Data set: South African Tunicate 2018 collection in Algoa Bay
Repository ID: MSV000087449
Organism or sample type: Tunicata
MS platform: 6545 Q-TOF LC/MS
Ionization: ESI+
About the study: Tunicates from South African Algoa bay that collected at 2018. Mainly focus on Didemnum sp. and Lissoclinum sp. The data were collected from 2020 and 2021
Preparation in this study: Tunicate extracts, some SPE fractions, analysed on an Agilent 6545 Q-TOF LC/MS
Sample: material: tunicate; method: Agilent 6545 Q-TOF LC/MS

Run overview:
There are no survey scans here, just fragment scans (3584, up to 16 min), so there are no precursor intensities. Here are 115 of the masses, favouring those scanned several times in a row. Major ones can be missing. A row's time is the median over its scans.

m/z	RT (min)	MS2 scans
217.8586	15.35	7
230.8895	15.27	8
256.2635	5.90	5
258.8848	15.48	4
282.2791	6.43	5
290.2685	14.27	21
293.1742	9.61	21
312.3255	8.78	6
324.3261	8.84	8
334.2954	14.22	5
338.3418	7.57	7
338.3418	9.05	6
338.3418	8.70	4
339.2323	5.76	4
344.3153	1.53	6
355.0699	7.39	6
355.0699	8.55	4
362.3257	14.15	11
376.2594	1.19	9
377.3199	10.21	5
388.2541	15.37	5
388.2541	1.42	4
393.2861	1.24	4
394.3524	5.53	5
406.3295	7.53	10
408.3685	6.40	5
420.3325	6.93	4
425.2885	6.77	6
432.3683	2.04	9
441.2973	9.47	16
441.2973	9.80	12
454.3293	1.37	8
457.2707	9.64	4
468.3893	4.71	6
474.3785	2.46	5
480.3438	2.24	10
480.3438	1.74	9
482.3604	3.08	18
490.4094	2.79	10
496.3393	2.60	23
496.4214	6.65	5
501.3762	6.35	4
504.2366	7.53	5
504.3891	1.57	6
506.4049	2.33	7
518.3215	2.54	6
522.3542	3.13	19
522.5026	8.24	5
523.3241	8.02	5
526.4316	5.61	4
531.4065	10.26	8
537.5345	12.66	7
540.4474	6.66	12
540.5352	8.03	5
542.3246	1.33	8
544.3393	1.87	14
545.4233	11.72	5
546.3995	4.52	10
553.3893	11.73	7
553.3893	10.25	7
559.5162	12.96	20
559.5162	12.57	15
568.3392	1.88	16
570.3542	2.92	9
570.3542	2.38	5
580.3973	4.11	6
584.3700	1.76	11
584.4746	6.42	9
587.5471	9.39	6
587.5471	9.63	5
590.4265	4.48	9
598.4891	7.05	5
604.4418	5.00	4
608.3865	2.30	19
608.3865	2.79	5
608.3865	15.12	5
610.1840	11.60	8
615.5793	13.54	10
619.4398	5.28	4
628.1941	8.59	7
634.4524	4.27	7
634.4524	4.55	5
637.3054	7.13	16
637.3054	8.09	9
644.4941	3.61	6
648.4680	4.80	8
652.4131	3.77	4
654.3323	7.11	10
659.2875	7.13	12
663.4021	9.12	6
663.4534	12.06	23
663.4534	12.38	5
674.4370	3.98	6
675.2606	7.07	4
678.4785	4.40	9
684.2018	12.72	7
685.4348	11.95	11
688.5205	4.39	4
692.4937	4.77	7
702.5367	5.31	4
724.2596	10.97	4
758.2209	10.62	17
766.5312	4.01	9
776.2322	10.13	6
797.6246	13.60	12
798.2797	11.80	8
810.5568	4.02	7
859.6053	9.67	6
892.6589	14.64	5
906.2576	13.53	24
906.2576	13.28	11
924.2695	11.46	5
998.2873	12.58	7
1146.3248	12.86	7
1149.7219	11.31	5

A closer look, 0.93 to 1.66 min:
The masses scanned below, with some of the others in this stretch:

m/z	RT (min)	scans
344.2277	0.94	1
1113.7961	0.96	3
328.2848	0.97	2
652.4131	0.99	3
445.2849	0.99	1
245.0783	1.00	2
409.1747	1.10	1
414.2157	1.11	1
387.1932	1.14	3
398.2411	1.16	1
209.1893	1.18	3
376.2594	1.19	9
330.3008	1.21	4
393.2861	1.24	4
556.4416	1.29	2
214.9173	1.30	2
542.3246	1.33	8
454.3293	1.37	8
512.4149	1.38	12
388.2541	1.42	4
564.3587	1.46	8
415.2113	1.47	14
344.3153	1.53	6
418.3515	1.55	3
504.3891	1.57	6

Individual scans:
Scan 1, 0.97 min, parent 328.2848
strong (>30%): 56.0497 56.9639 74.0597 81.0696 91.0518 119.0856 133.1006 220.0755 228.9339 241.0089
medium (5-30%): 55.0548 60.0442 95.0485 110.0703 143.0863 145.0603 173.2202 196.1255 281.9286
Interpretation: The ion is C19H38NO3+. (p = 0.96).
Peak formulas, by exact mass:
143.0863 = C11H11+
133.1006 = C10H13+
119.0856 = C9H11+
95.0485 = C6H7O+
81.0696 = C6H9+
74.0597 = C3H8NO+
60.0442 = C2H6NO+
56.0497 = C3H6N+
55.0548 = C4H7+

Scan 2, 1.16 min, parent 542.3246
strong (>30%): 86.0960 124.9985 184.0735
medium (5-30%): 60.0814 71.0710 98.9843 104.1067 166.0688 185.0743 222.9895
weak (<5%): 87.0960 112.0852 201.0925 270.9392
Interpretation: Level 3: LPC 20:5 | C28H48NO7P | [M+H]+.
Peak formulas, by exact mass:
184.0735 = C5H15NO4P+
104.1067 = C5H14NO+
98.9843 = H4O4P+
86.0960 = C5H12N+
60.0814 = C3H10N+

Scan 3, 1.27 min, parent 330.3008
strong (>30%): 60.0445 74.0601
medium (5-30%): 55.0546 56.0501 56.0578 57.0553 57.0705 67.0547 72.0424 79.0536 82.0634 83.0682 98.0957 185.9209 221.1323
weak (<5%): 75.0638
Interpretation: The ion is C19H40NO3+. (p = 1.00).
Peak formulas, by exact mass:
98.0957 = C6H12N+
79.0536 = C6H7+
74.0601 = C3H8NO+
67.0547 = C5H7+
60.0445 = C2H6NO+
57.0705 = C4H9+
56.0501 = C3H6N+
55.0546 = C4H7+

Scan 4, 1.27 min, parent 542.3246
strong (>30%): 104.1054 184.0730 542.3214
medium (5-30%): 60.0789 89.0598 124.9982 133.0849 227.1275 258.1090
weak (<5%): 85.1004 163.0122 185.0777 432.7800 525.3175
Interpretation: LPC 20:5, C28H48NO7P, [M+H]+; lysophosphatidylcholine by its class-specific fragments.
Peak formulas, by exact mass:
542.3214 = precursor
258.1090 = C8H21NO6P+
227.1275 = C12H19O4+
184.0730 = C5H15NO4P+

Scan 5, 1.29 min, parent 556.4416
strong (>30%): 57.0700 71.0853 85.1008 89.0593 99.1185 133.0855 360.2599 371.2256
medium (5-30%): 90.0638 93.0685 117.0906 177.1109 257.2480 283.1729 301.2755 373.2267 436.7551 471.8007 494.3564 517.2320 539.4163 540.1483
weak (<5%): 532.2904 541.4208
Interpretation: The ion is C28H62NO9+. (p = 0.99).
Peak formulas, by exact mass:
539.4163 = C28H59O9+ (loss of NH3)
371.2256 = C16H35O9+
301.2755 = C21H35N+•
257.2480 = C16H33O2+
133.0855 = C6H13O3+
117.0906 = C6H13O2+
89.0593 = C4H9O2+
85.1008 = C6H13+
71.0853 = C5H11+
57.0700 = C4H9+

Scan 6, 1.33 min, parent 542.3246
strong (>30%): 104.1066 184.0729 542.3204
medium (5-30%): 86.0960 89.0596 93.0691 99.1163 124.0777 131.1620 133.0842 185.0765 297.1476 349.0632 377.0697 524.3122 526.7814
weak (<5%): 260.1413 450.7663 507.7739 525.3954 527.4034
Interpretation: Lipid: LPC 20:5 (C28H48NO7P, [M+H]+). The chain is known only by its carbons and double bonds.
Peak formulas, by exact mass:
542.3204 = precursor
524.3122 = C28H47NO6P+ (loss of H2O)
184.0729 = C5H15NO4P+
104.1066 = C5H14NO+
99.1163 = C7H15+
93.0691 = C7H9+
86.0960 = C5H12N+

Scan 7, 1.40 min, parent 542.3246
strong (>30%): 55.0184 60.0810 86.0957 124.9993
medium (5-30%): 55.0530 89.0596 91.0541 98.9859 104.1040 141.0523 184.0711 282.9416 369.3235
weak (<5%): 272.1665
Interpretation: The ion is C28H49NO7P+. (p = 0.97). Class: Glycerophospholipids.
Peak formulas, by exact mass:
124.9993 = C2H6O4P+
91.0541 = C7H7+
86.0957 = C5H12N+
60.0810 = C3H10N+
55.0184 = C3H3O+

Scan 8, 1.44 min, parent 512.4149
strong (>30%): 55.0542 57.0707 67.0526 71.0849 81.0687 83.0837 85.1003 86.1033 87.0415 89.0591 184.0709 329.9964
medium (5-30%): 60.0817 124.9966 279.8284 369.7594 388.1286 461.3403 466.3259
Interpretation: Low-mass fragments fit 89.0591 C4H9O2+, 85.1003 C6H13+, 71.0849 C5H11+, 57.0707 C4H9+, 55.0542 C4H7+. Formula: undetermined. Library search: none.

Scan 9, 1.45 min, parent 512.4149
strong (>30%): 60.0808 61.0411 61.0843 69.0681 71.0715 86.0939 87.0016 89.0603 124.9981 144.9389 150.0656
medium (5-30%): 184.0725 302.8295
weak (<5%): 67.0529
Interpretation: The ion is C26H58NO8+. A better scan would help confirm this. Some main peaks are unassigned, so the spectrum may be mixed.

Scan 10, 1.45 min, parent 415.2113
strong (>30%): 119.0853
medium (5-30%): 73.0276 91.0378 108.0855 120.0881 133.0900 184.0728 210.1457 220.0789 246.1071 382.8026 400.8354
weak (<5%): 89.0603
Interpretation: The ion is C24H31O6+. (p = 0.91).
Peak formulas, by exact mass:
119.0853 = C9H11+
73.0276 = C3H5O2+

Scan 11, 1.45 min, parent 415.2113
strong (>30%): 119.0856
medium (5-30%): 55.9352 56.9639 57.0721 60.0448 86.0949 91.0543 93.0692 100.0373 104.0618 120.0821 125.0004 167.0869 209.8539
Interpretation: Low-mass fragments fit 119.0856 C9H11+, 93.0692 C7H9+, 91.0543 C7H7+, 60.0448 C2H6NO+. Formula: undetermined. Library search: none.

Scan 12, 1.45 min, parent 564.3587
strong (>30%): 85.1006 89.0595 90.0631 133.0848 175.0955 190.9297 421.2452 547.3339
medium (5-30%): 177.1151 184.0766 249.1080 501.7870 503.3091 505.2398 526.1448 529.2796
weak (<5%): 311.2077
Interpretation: Ion formula probably C24H54NO13+.

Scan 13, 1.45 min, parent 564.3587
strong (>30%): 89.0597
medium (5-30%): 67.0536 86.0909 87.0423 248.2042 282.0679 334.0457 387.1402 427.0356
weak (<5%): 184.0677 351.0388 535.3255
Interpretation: [M+NH4]+ of C24H50O13, probably dodecaethylene glycol, OCCOCCOCCOCCOCCOCCOCCOCCOCCOCCOCCOCCO. (p = 0.83).
Peak formulas, by exact mass:
89.0597 = C4H9O2+ from *CCOCCO
67.0536 = C5H7+
Candidates for C24H50O13 [M+NH4]+, with the chance of each:
dodecaethylene glycol, OCCOCCOCCOCCOCCOCCOCCOCCOCCOCCOCCOCCO, p=0.83
not listed, p=0.17

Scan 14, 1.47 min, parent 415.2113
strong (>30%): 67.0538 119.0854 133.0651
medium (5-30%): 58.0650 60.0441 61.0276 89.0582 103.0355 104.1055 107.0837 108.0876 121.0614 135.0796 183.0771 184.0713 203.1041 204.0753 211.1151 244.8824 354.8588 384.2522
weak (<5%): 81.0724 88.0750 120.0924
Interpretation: The ion is C24H31O6+. Some main peaks are unassigned, so the spectrum may be mixed.

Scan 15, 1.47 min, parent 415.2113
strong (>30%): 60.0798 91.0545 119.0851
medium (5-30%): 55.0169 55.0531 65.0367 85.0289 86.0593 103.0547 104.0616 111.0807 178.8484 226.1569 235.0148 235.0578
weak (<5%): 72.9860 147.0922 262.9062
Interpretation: The ion is C24H31O6+. A better scan would help confirm this. (p = 0.94).
Peak formulas, by exact mass:
119.0851 = C9H11+
111.0807 = C7H11O+
104.0616 = C8H8+•
103.0547 = C8H7+
91.0545 = C7H7+
85.0289 = C4H5O2+
55.0169 = C3H3O+

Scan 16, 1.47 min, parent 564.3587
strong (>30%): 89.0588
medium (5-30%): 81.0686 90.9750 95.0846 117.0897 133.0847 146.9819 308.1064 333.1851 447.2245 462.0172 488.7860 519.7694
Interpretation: [M+NH4]+ of C24H50O13, probably dodecaethylene glycol, OCCOCCOCCOCCOCCOCCOCCOCCOCCOCCOCCOCCO. (p = 0.83). Class: Organooxygen compounds.
Peak formulas, by exact mass:
95.0846 = C7H11+
89.0588 = C4H9O2+ from *CCOCCO
Candidates for C24H50O13 [M+NH4]+, with the chance of each:
dodecaethylene glycol, OCCOCCOCCOCCOCCOCCOCCOCCOCCOCCOCCOCCO, p=0.83
not listed, p=0.17

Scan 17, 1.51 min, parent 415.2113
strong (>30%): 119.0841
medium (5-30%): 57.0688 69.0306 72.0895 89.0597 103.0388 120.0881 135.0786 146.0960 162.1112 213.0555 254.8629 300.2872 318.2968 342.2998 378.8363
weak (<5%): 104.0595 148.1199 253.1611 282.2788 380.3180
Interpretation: Ion formula probably C24H31O6+. Some main peaks are unassigned, so the spectrum may be mixed.

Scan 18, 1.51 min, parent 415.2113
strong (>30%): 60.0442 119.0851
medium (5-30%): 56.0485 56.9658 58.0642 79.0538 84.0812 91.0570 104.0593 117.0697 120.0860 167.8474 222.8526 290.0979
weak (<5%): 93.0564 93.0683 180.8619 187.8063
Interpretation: Low-mass fragments fit 119.0851 C9H11+, 117.0697 C9H9+, 84.0812 C5H10N+, 79.0538 C6H7+, 60.0442 C2H6NO+, 58.0642 C3H8N+, 56.0485 C3H6N+. Formula: undetermined. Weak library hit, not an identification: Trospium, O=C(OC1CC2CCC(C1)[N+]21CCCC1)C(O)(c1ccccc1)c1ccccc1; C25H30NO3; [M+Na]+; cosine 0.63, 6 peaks.

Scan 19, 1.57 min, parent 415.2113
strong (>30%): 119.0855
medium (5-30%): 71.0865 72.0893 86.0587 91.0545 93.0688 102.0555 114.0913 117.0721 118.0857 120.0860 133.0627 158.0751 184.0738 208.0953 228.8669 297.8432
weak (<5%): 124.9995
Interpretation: Ion formula probably C24H31O6+. (p = 0.83).
Peak formulas, by exact mass:
119.0855 = C9H11+
93.0688 = C7H9+
91.0545 = C7H7+

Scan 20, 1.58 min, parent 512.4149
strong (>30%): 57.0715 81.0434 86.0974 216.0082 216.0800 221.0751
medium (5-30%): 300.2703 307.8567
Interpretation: The ion is C26H58NO8+. A better scan would help confirm this.

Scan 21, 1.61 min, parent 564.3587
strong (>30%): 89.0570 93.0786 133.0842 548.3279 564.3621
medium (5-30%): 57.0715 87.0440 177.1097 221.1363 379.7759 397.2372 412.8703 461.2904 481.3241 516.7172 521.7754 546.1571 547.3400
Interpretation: Ion formula probably C24H54NO13+. Some main peaks are unassigned, so the spectrum may be mixed.

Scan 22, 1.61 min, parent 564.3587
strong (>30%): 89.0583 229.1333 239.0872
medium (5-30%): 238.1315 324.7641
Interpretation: The ion is C24H54NO13+. A better scan would help confirm this.

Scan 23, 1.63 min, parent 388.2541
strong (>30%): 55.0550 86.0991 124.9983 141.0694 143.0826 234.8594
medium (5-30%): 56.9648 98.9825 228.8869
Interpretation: The ion is C16H38NO9+. A better scan would help confirm this. Some main peaks are unassigned, so the spectrum may be mixed.

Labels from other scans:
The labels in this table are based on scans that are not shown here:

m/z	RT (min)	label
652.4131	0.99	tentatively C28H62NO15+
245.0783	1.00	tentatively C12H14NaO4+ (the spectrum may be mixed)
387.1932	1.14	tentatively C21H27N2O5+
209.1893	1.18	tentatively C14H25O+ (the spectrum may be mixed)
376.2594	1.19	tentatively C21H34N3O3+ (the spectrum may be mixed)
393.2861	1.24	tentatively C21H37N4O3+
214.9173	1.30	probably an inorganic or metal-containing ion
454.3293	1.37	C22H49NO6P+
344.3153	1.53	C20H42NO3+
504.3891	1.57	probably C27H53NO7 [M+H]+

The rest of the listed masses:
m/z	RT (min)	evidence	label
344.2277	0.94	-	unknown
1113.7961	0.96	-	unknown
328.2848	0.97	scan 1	C19H38NO3+
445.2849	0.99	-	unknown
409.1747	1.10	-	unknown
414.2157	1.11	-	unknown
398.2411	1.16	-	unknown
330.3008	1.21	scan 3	C19H40NO3+
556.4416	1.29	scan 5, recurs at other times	C28H62NO9+ (perhaps background, or a peak's tail)
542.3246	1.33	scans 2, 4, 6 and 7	LPC 20:5, C28H48NO7P [M+H]+
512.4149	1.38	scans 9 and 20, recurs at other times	probably C26H58NO8+ (the spectrum may be mixed) (perhaps background, or a peak's tail)
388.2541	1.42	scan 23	probably C16H38NO9+ (the spectrum may be mixed)
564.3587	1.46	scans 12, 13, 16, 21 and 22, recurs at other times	likely dodecaethylene glycol, C24H50O13 [M+NH4]+, usually a lab contaminant (perhaps background, or a peak's tail)
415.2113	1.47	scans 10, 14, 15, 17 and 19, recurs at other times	C24H31O6+ (perhaps background, or a peak's tail)
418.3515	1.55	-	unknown